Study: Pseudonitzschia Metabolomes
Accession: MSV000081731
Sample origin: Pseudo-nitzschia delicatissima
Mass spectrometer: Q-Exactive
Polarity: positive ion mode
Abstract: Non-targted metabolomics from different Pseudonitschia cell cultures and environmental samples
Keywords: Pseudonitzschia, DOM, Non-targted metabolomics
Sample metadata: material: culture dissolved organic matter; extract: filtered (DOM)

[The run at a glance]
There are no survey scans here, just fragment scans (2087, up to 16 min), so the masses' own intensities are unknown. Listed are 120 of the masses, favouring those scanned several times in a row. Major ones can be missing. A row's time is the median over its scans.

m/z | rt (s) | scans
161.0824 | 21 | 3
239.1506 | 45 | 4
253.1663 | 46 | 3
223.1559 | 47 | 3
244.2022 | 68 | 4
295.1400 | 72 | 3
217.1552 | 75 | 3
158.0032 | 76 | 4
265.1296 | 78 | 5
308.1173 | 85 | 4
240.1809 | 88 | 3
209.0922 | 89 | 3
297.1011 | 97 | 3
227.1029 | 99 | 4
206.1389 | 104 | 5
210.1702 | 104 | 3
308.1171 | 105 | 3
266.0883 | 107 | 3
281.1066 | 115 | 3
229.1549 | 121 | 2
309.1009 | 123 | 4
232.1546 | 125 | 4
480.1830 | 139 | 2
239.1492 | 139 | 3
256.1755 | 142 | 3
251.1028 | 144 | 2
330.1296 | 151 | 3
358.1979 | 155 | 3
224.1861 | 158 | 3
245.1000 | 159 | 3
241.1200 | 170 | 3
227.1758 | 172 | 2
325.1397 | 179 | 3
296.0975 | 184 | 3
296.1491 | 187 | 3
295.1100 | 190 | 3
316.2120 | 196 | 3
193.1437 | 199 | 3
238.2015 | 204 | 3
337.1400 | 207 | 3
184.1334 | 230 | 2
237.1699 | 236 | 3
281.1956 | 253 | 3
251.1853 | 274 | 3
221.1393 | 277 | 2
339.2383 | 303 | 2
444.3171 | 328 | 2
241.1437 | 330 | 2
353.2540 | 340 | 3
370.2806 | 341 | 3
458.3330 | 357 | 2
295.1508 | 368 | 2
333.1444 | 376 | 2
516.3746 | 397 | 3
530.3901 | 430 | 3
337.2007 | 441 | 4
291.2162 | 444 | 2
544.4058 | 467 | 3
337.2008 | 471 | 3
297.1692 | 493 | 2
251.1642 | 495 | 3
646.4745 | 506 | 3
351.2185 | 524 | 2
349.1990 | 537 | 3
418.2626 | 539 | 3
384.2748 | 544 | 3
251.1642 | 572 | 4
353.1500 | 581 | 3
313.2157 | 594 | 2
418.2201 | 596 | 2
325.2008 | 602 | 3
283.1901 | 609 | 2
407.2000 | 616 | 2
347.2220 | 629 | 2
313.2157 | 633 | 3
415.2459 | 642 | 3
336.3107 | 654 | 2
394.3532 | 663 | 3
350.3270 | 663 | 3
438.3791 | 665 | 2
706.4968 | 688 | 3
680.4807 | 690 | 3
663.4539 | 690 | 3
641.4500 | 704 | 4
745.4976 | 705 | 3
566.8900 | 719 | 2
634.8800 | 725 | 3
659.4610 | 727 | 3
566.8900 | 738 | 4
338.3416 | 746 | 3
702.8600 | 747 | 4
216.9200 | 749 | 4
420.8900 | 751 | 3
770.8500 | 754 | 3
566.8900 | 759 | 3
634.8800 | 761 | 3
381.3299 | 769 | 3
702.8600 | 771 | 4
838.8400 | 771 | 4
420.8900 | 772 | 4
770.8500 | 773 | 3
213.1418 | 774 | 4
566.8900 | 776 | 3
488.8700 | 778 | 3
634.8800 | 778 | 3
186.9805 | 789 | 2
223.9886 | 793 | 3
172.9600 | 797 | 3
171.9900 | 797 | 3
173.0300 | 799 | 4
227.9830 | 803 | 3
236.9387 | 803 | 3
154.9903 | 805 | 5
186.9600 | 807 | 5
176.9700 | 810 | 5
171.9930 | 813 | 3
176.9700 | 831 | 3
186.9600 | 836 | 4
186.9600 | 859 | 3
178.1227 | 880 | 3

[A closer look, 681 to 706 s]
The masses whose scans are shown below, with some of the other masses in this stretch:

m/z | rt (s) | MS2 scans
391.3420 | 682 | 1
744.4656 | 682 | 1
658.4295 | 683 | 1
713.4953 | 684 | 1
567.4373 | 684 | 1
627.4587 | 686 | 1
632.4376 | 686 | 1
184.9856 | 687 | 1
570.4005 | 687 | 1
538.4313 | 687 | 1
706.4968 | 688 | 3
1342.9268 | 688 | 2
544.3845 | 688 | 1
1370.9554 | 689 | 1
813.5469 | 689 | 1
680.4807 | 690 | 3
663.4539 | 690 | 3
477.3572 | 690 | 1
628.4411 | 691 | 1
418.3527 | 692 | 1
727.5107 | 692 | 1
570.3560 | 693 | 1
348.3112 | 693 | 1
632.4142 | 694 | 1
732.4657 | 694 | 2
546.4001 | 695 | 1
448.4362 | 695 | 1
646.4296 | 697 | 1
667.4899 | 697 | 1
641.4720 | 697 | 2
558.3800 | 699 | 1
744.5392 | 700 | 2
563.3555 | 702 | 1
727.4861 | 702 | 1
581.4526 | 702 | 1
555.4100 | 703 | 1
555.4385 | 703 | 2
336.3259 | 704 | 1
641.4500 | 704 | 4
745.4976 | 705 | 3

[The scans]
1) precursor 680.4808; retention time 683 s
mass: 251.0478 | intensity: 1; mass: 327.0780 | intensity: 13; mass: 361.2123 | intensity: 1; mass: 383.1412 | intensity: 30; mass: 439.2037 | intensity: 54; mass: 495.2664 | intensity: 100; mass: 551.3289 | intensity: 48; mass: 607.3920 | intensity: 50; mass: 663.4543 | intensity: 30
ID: Likely Tris(2,4-di-tert-butylphenyl)phosphate, CC(C)(C)c1ccc(OP(=O)(Oc2ccc(C(C)(C)C)cc2C(C)(C)C)Oc2ccc(C(C)(C)C)cc2C(C)(C)C)c(C(C)(C)C)c1 (C42H63O4P, [M+NH4]+). Class: Organic phosphoric acids and derivatives.
Candidates for C42H63O4P [M+NH4]+, with the chance of each: Tris(2,4-di-tert-butylphenyl)phosphate, CC(C)(C)c1ccc(OP(=O)(Oc2ccc(C(C)(C)C)cc2C(C)(C)C)Oc2ccc(C(C)(C)C)cc2C(C)(C)C)c(C(C)(C)C)c1, p=0.84; something else, p=0.16
Peak assignments: 327.0780: C18H16O4P+; 383.1412: C22H24O4P+; 439.2037: C26H32O4P+; 495.2664: C30H40O4P+; 551.3289: C34H48O4P+; 607.3920: C38H56O4P+ (C4H11N lost); 663.4543: C42H64O4P+ (NH3 lost)

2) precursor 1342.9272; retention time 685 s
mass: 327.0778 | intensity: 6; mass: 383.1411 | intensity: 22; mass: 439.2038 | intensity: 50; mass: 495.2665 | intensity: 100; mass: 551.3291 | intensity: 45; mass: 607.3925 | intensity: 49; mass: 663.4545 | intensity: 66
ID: Elutes with scan 1, and the two masses fit one molecule, C42H63O4P, as [M+NH4]+ there and [2M+NH4]+ here. Likely Tris(2,4-di-tert-butylphenyl)phosphate, CC(C)(C)c1ccc(OP(=O)(Oc2ccc(C(C)(C)C)cc2C(C)(C)C)Oc2ccc(C(C)(C)C)cc2C(C)(C)C)c(C(C)(C)C)c1 (C42H63O4P, [2M+NH4]+). Another ion of the same compound would help confirm this.
Peak assignments: 327.0778: C18H16O4P+; 383.1411: C22H24O4P+; 439.2038: C26H32O4P+; 495.2665: C30H40O4P+

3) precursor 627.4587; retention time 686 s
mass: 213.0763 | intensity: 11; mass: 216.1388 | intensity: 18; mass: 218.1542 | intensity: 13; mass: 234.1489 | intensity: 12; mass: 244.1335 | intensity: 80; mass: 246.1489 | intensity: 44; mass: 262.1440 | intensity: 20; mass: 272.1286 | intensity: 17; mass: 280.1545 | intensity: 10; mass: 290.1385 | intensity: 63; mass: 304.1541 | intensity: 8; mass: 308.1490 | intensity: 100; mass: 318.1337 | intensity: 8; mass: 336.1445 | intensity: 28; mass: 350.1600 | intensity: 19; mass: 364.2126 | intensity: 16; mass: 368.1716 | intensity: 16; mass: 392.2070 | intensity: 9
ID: Candidate ion formulas, none certain: C34H63N2O8+, score 0.70. Under C34H63N2O8+: assigned ions: 336.1445 C17H22NO6+, 318.1337 C17H20NO5+, 308.1490 C16H22NO5+, 304.1541 C17H22NO4+, 290.1385 C16H20NO4+, 280.1545 C15H22NO4+, 272.1286 C16H18NO3+, 262.1440 C15H20NO3+, 246.1489 C15H20NO2+, 244.1335 C15H18NO2+, 234.1489 C14H20NO2+, 218.1542 C14H20NO+, 216.1388 C14H18NO+, 213.0763 C10H13O5+.

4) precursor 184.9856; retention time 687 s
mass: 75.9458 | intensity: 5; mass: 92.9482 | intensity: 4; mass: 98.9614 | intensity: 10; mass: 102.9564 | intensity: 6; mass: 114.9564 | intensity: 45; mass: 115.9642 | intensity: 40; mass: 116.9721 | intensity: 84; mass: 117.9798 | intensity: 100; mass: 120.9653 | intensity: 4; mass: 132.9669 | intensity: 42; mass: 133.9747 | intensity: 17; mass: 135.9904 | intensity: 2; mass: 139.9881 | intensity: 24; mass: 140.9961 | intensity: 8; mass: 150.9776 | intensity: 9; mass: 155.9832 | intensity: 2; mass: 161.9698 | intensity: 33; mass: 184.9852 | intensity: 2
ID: Reads as inorganic or metal-containing ion.

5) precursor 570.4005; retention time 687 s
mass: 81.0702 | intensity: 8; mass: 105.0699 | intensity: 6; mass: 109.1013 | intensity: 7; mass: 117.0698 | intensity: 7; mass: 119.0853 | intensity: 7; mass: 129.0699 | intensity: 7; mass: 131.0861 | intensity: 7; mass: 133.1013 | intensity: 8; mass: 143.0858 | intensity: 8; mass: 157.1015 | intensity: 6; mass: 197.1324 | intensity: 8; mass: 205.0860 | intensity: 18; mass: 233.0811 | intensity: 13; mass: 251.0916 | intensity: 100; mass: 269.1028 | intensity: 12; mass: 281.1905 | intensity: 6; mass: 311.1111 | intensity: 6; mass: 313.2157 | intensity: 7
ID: Small ions: 157.1015 C12H13+, 143.0858 C11H11+, 133.1013 C10H13+, 131.0861 C10H11+, 129.0699 C10H9+, 119.0853 C9H11+, 117.0698 C9H9+, 109.1013 C8H13+, 105.0699 C8H9+, 81.0702 C6H9+.

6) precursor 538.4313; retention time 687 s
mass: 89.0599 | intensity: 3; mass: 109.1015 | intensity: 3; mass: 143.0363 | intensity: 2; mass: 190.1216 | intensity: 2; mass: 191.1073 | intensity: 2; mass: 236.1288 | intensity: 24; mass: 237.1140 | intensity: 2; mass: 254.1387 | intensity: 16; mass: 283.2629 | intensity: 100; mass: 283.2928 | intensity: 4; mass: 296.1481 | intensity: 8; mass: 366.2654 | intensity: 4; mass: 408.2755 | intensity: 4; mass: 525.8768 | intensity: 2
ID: Tentative composition C28H60NO8+.
Peak assignments: 236.1288: C13H18NO3+; 254.1387: C13H20NO4+; 283.2629: C18H35O2+

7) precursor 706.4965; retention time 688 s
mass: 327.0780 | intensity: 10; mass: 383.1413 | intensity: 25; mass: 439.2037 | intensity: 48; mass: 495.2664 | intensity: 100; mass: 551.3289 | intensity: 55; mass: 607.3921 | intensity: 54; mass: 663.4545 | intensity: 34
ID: Candidate ion formulas, none certain: C44H69NO4P+, score 0.11.

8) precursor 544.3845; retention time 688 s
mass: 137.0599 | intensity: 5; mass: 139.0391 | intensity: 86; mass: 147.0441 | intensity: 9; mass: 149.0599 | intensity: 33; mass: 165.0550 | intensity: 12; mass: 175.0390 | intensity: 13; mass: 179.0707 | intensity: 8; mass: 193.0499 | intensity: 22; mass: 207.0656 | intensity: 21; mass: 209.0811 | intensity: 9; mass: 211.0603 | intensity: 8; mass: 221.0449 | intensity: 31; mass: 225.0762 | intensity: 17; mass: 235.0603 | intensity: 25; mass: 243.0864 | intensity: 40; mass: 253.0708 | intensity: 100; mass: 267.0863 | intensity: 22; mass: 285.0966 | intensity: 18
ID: Ion C29H54NO8+, likely [M+NH4]+ of C29H50O8; structure open. Class: Carboxylic acids and derivatives.
Peak assignments: 137.0599: C8H9O2+; 139.0391: C7H7O3+; 147.0441: C9H7O2+; 149.0599: C9H9O2+; 165.0550: C9H9O3+; 175.0390: C10H7O3+; 179.0707: C10H11O3+; 193.0499: C10H9O4+; 207.0656: C11H11O4+; 209.0811: C11H13O4+; 211.0603: C10H11O5+; 221.0449: C11H9O5+; 225.0762: C11H13O5+; 235.0603: C12H11O5+; 243.0864: C11H15O6+; 253.0708: C12H13O6+; 267.0863: C13H15O6+; 285.0966: C13H17O7+

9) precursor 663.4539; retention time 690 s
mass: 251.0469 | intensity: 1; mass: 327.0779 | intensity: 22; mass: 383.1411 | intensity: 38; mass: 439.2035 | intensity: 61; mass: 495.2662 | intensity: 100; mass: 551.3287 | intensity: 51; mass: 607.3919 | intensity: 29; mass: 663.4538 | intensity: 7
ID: Appears at about the same time as scan 1, and together they fit one molecule, C42H63O4P, as [M+NH4]+ there and [M+H]+ here. Putatively Tris(2,4-di-tert-butylphenyl)phosphate (C42H63O4P, [M+H]+): CC(C)(C)c1ccc(OP(=O)(Oc2ccc(C(C)(C)C)cc2C(C)(C)C)Oc2ccc(C(C)(C)C)cc2C(C)(C)C)c(C(C)(C)C)c1. Class: Organic acids and derivatives / Organic phosphoric acids and derivatives.
Peak assignments: 383.1411: C22H24O4P+; 439.2035: C26H32O4P+; 495.2662: C30H40O4P+; 551.3287: C34H48O4P+; 607.3919: C38H56O4P+ (C4H8 lost); 663.4538: C42H64O4P+ precursor

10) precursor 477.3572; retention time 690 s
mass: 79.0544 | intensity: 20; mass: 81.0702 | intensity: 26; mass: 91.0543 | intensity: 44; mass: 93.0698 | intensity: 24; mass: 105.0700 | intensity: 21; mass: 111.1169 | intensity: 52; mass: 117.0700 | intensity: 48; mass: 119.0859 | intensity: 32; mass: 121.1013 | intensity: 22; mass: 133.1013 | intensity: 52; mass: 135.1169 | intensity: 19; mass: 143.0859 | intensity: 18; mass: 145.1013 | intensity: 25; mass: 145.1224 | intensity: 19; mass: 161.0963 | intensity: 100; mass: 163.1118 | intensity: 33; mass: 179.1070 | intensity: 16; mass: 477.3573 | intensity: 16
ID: Tentative composition C29H49O5+.
Peak assignments: 79.0544: C6H7+; 81.0702: C6H9+; 91.0543: C7H7+; 93.0698: C7H9+; 105.0700: C8H9+; 111.1169: C8H15+; 117.0700: C9H9+; 119.0859: C9H11+; 121.1013: C9H13+; 133.1013: C10H13+; 135.1169: C10H15+; 143.0859: C11H11+; 145.1013: C11H13+; 145.1224: C8H17O2+; 161.0963: C11H13O+; 163.1118: C11H15O+; 179.1070: C11H15O2+; 477.3573: C29H49O5+ precursor

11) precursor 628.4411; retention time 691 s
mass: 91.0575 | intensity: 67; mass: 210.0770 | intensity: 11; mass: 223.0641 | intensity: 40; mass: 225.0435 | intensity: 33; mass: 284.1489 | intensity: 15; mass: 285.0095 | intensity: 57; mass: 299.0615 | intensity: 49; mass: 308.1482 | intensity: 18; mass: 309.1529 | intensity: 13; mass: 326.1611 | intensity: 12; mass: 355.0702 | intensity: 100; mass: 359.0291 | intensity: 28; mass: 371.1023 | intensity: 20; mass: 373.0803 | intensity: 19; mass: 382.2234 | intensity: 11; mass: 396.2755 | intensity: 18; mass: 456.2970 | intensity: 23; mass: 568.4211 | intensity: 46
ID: Tentative composition C34H62NO9+. This scan alone may not settle the call.

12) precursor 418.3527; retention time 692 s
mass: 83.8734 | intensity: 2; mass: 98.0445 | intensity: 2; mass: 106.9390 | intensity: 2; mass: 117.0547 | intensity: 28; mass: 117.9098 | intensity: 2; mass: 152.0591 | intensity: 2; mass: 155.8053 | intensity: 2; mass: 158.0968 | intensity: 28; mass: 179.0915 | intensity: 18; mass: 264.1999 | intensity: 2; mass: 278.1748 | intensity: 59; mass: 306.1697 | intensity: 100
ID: Small ions: 158.0968 C11H12N+, 117.0547 C5H9O3+.

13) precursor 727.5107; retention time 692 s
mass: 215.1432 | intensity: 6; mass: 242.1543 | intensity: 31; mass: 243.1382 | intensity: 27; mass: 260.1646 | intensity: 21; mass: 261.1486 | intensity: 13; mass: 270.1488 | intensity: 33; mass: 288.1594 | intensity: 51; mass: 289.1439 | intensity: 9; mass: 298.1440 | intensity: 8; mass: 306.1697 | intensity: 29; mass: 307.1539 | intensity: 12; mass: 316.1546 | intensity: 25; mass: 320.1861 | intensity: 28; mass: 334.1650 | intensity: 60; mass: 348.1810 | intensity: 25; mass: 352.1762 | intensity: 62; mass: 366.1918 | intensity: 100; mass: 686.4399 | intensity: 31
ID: Candidate ion formulas, none certain: C39H71N2O10+, score 0.34.

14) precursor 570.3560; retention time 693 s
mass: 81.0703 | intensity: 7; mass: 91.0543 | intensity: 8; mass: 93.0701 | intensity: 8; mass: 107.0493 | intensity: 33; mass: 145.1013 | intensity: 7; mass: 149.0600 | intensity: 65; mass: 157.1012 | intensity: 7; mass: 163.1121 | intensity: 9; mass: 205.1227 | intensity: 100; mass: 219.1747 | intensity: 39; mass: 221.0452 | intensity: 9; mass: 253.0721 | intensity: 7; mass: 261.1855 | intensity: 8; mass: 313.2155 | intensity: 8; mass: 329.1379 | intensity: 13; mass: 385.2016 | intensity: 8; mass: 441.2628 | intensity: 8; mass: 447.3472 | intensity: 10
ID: Candidate ion formulas, none certain: C30H53NO7P+, score 0.82. If right, neutral C30H52NO7P, [M+H]+. Under C30H53NO7P+: peaks explained: 447.3472 C28H47O4+, 261.1855 C17H25O2+, 219.1747 C15H23O+, 205.1227 C13H17O2+, 163.1121 C11H15O+, 157.1012 C12H13+, 149.0600 C9H9O2+, 145.1013 C11H13+, 107.0493 C7H7O+, 93.0701 C7H9+, 91.0543 C7H7+, 81.0703 C6H9+.

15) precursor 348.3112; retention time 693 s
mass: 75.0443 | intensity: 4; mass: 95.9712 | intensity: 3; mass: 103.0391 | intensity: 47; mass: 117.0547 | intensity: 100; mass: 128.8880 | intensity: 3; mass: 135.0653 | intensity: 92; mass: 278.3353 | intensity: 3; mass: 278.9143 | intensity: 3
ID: Ion C19H42NO4+, likely [M+NH4]+ of C19H38O4; structure open.
Peak assignments: 75.0443: C3H7O2+; 103.0391: C4H7O3+; 117.0547: C5H9O3+; 135.0653: C5H11O4+

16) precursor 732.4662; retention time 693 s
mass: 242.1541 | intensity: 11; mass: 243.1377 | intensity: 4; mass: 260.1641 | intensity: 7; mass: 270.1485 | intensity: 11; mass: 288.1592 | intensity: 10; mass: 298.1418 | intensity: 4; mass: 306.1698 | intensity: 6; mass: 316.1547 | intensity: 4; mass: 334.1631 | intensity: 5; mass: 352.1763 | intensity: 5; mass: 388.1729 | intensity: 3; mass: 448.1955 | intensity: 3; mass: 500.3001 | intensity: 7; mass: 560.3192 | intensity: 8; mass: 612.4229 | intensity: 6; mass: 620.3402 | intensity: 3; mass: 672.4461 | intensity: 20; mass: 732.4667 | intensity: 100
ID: Neutral losses: C2H4O2 to 672.4461. Candidate ion formulas, none certain: C39H67NNaO10+, score 0.24.

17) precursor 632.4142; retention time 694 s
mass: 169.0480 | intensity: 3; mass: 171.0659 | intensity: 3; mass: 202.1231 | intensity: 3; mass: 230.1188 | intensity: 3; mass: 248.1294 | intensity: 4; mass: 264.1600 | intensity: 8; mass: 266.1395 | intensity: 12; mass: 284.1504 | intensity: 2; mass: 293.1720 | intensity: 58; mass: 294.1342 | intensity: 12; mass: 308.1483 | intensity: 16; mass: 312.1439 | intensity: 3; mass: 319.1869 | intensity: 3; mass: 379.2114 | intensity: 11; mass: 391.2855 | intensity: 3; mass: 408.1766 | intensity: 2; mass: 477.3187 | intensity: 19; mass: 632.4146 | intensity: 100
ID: Tentative composition C34H59NNaO8+. Another ion of the same compound would help confirm this.
Peak assignments: 169.0480: C6H10NaO4+; 171.0659: C8H11O4+; 202.1231: C13H16NO+; 230.1188: C14H16NO2+; 248.1294: C14H18NO3+; 264.1600: C15H22NO3+; 266.1395: C14H20NO4+; 293.1720: C15H26NaO4+; 294.1342: C15H20NO5+; 312.1439: C15H22NO6+; 379.2114: C21H31O6+; 391.2855: C24H39O4+; 477.3187: C26H46NaO6+; 632.4146: C34H59NNaO8+ precursor

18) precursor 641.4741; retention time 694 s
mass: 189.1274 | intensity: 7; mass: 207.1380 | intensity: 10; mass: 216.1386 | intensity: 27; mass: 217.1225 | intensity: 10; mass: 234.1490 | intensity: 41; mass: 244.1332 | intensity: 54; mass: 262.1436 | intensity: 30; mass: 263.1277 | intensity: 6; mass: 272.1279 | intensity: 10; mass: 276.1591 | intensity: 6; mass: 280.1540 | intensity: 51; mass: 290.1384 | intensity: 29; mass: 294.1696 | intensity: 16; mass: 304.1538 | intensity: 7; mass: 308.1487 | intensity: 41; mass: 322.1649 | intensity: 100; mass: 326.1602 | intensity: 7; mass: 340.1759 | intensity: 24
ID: Candidate ion formulas, none certain: C35H65N2O8+, score 0.61. Under C35H65N2O8+: assigned product ions: 340.1759 C17H26NO6+, 326.1602 C16H24NO6+, 322.1649 C17H24NO5+, 308.1487 C16H22NO5+, 304.1538 C17H22NO4+, 294.1696 C16H24NO4+, 290.1384 C16H20NO4+, 280.1540 C15H22NO4+, 276.1591 C16H22NO3+, 272.1279 C16H18NO3+, 263.1277 C15H19O4+, 262.1436 C15H20NO3+, 244.1332 C15H18NO2+, 234.1490 C14H20NO2+, 217.1225 C14H17O2+, 216.1386 C14H18NO+, 207.1380 C13H19O2+, 189.1274 C13H17O+.

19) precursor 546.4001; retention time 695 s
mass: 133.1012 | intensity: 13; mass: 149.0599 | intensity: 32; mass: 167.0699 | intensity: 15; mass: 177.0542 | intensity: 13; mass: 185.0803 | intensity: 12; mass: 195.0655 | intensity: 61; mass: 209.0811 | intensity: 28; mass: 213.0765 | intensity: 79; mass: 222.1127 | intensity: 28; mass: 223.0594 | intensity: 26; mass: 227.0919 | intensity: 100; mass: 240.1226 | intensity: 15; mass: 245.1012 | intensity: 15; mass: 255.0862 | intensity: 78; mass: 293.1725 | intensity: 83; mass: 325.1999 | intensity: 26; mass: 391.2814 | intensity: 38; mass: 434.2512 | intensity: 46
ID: Ion formula C29H56NO8+; adduct and structure open. This scan alone may not settle the call.
Peak assignments: 133.1012: C10H13+; 149.0599: C9H9O2+; 167.0699: C9H11O3+; 177.0542: C10H9O3+; 185.0803: C9H13O4+; 195.0655: C10H11O4+; 209.0811: C11H13O4+; 213.0765: C10H13O5+; 222.1127: C12H16NO3+; 223.0594: C11H11O5+; 227.0919: C11H15O5+; 240.1226: C12H18NO4+; 245.1012: C11H17O6+; 255.0862: C12H15O6+

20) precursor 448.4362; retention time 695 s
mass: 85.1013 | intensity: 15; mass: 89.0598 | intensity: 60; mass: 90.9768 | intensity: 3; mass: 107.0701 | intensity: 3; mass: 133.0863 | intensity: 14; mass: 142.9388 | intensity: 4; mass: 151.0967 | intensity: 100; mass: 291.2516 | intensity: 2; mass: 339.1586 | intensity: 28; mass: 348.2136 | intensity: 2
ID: Ion C26H58NO4+, likely [M+NH4]+ of C26H54O4; structure open. Class: Organooxygen compounds.
Peak assignments: 85.1013: C6H13+; 151.0967: C6H15O4+

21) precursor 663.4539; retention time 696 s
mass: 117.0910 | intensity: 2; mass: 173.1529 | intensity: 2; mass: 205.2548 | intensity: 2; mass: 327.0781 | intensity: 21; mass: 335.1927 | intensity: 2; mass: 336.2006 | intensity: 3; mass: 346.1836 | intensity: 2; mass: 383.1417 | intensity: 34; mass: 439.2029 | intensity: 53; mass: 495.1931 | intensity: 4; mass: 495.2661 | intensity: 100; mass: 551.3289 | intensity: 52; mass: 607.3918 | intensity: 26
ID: This mass peaks at the same time as that of scan 1, and together they fit one molecule, C42H63O4P, as [M+NH4]+ there and [M+H]+ here. [M+H]+ of Tris(2,4-di-tert-butylphenyl)phosphate (C42H63O4P); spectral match. CC(C)(C)c1ccc(OP(=O)(Oc2ccc(C(C)(C)C)cc2C(C)(C)C)Oc2ccc(C(C)(C)C)cc2C(C)(C)C)c(C(C)(C)C)c1. Belongs to Organic acids and derivatives > Organic phosphoric acids and derivatives.
Peak assignments: 383.1417: C22H24O4P+; 439.2029: C26H32O4P+; 495.2661: C30H40O4P+; 551.3289: C34H48O4P+; 607.3918: C38H56O4P+ (C4H8 lost)

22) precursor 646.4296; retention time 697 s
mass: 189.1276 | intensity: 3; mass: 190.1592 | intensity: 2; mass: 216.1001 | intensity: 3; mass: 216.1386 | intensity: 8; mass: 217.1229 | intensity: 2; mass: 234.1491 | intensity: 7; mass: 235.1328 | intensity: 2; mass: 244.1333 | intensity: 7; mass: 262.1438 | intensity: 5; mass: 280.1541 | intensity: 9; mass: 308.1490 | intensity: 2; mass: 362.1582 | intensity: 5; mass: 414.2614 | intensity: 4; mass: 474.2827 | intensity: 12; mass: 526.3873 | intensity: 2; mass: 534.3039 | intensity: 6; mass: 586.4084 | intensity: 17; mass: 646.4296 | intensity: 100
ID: Ion C35H61NNaO8+, likely [M+Na]+ of C35H61NO8; structure open.
Peak assignments: 189.1276: C13H17O+; 190.1592: C13H20N+; 216.1001: C11H15NNaO2+; 216.1386: C14H18NO+; 217.1229: C14H17O2+; 234.1491: C14H20NO2+; 235.1328: C14H19O3+; 244.1333: C15H18NO2+; 262.1438: C15H20NO3+; 280.1541: C15H22NO4+; 308.1490: C16H22NO5+; 362.1582: C17H25NNaO6+; 414.2614: C23H37NNaO4+; 474.2827: C25H41NNaO6+; 526.3873: C31H53NNaO4+; 534.3039: C27H45NNaO8+; 586.4084: C33H57NNaO6+ (C2H4O2 lost); 646.4296: C35H61NNaO8+ precursor

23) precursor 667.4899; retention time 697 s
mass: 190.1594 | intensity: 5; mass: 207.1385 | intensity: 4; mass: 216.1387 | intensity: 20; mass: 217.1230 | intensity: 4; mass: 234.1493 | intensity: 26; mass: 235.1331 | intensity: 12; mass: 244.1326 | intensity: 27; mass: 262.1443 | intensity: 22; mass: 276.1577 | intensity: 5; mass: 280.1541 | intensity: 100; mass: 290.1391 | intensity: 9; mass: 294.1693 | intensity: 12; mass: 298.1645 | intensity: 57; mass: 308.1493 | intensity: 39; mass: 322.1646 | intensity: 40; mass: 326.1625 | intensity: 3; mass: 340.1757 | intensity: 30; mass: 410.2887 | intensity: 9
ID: Tentative composition C37H67N2O8+.
Peak assignments: 190.1594: C13H20N+; 207.1385: C13H19O2+; 216.1387: C14H18NO+; 217.1230: C14H17O2+; 234.1493: C14H20NO2+; 235.1331: C14H19O3+; 244.1326: C15H18NO2+; 262.1443: C15H20NO3+; 280.1541: C15H22NO4+; 290.1391: C16H20NO4+; 294.1693: C16H24NO4+; 298.1645: C15H24NO5+; 308.1493: C16H22NO5+; 322.1646: C17H24NO5+; 340.1757: C17H26NO6+

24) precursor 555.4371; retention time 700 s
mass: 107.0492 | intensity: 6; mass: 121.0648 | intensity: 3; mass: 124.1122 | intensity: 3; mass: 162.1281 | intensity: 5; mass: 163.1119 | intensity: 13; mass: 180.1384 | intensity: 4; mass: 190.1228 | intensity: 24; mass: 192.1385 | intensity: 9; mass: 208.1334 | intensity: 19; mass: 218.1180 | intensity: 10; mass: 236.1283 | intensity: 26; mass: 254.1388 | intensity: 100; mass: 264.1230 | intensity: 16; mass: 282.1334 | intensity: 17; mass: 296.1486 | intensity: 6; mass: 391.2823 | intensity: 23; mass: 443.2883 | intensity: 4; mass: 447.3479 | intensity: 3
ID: Candidate ion formulas, none certain: C31H59N2O6+, score 0.70. If right, neutral C31H55NO6, [M+NH4]+. Under C31H59N2O6+: peaks explained: 391.2823 C19H39N2O6+, 296.1486 C15H22NO5+, 282.1334 C14H20NO5+, 264.1230 C14H18NO4+, 254.1388 C13H20NO4+, 236.1283 C13H18NO3+, 218.1180 C13H16NO2+, 208.1334 C12H18NO2+, 192.1385 C12H18NO+, 190.1228 C12H16NO+, 163.1119 C11H15O+, 162.1281 C11H16N+, 107.0492 C7H7O+.

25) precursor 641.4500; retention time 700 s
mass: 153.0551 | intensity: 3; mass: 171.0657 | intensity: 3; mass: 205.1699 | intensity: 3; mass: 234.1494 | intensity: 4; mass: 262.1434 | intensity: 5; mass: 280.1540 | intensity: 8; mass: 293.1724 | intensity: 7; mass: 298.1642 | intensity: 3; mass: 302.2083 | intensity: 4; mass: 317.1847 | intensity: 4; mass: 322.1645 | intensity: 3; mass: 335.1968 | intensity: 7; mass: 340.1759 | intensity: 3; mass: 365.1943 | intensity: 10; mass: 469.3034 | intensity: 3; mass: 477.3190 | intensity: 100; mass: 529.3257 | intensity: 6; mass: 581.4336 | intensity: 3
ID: Tentative composition C36H62N2NaO6+. Another ion of the same compound would help confirm this.
Peak assignments: 262.1434: C15H20NO3+; 280.1540: C15H22NO4+; 302.2083: C17H29NNaO2+; 335.1968: C18H27N2O4+; 365.1943: C18H30NaO6+; 477.3190: C26H46NaO6+; 529.3257: C28H46N2NaO6+

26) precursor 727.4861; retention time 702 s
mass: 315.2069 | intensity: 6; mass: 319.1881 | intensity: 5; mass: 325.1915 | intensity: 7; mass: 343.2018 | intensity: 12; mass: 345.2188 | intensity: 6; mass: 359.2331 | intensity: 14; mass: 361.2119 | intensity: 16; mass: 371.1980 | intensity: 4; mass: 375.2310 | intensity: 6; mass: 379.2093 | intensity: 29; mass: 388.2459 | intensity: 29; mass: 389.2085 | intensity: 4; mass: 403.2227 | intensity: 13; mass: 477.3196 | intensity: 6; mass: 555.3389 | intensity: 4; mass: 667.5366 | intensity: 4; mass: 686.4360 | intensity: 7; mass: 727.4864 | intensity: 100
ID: Tentative composition C40H68N2NaO8+. Another ion of the same compound would help confirm this.
Peak assignments: 315.2069: C19H27N2O2+; 325.1915: C20H25N2O2+; 343.2018: C20H27N2O3+; 359.2331: C21H31N2O3+; 361.2119: C20H29N2O4+; 388.2459: C21H35NNaO4+; 403.2227: C22H31N2O5+; 555.3389: C30H48N2NaO6+; 727.4864: C40H68N2NaO8+ precursor

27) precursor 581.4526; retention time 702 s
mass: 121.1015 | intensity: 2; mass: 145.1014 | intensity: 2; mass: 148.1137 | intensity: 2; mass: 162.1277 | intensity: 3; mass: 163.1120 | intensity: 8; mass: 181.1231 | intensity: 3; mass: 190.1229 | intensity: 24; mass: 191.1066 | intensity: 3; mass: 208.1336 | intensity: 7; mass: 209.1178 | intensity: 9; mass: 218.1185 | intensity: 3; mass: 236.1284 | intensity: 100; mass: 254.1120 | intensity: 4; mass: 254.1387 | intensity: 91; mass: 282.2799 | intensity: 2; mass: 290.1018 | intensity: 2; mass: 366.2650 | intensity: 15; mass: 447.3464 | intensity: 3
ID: Tentative composition C33H61N2O6+.
Peak assignments: 163.1120: C11H15O+; 190.1229: C12H16NO+; 208.1336: C12H18NO2+; 209.1178: C12H17O3+; 236.1284: C13H18NO3+; 254.1387: C13H20NO4+; 366.2650: C21H36NO4+

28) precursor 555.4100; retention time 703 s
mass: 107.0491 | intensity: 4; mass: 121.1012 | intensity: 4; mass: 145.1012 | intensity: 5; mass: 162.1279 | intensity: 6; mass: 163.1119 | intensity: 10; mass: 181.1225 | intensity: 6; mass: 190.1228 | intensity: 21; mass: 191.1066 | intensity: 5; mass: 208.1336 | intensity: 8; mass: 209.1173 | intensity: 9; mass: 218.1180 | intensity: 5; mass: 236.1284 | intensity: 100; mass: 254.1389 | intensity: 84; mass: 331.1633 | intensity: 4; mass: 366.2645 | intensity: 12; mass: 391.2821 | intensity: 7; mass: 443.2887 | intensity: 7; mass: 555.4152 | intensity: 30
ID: Small ions: 163.1119 C11H15O+, 162.1279 C11H16N+.

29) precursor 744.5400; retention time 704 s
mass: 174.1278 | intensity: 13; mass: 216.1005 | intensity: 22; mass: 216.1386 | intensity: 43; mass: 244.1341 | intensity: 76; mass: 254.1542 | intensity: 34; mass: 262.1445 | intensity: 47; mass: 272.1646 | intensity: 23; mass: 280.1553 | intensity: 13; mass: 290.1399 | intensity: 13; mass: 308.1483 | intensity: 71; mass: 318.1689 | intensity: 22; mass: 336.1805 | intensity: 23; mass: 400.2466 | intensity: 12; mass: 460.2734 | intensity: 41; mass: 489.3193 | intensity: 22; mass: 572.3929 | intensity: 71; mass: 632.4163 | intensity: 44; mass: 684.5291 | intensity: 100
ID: Small ions: 174.1278 C12H16N+. Candidate ion formulas, none certain: C37H79NO11P+, score 0.20.

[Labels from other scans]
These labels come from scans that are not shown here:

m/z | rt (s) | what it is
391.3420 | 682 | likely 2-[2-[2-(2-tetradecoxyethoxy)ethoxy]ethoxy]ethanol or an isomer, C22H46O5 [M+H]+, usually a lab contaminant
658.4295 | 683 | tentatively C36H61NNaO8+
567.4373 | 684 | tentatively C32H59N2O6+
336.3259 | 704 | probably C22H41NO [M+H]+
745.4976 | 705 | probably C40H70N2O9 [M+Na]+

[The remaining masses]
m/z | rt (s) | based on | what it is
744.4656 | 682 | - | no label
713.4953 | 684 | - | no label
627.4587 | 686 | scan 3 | no label
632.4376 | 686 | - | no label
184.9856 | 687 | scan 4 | probably an inorganic or metal-containing ion
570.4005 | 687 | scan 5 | no label
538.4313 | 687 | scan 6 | tentatively C28H60NO8+
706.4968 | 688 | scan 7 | no label
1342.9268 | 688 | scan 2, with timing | probably [2M+NH4]+ of the molecule that gives 663.4539 (putatively Tris(2,4-di-tert-butylphenyl)phosphate), usually a lab contaminant
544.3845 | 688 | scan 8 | probably C29H50O8 [M+NH4]+
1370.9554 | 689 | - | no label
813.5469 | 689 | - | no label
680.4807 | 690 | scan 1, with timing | probably [M+NH4]+ of the molecule that gives 663.4539 (putatively Tris(2,4-di-tert-butylphenyl)phosphate), usually a lab contaminant
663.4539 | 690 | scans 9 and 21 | putatively Tris(2,4-di-tert-butylphenyl)phosphate, C42H63O4P [M+H]+, usually a lab contaminant
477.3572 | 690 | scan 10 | tentatively C29H49O5+
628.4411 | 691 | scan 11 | tentatively C34H62NO9+
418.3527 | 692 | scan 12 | no label
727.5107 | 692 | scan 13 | no label
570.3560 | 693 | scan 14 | no label
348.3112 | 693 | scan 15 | probably C19H38O4 [M+NH4]+
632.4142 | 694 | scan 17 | tentatively C34H59NNaO8+
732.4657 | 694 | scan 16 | no label
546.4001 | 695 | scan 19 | probably C29H56NO8+
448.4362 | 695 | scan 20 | probably C26H54O4 [M+NH4]+
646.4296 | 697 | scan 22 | probably C35H61NO8 [M+Na]+
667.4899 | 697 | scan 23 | tentatively C37H67N2O8+
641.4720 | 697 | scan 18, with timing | probably [M+NH4]+ of the molecule that gives 646.4296 (C35H61NO8)
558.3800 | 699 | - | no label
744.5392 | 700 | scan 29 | no label
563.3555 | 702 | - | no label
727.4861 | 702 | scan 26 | tentatively C40H68N2NaO8+
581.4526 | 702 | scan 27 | tentatively C33H61N2O6+
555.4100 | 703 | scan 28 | no label
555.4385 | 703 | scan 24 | no label
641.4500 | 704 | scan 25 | tentatively C36H62N2NaO6+

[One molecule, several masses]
- At 690 s, 3 masses probably come from one molecule, putatively Tris(2,4-di-tert-butylphenyl)phosphate (C42H63O4P), usually a lab contaminant: 663.4539 [M+H]+, 680.4807 [M+NH4]+ and 1342.9268 [2M+NH4]+.
- At 697 s, 2 masses probably come from one molecule, C35H61NO8: 646.4296 [M+Na]+ and 641.4720 [M+NH4]+.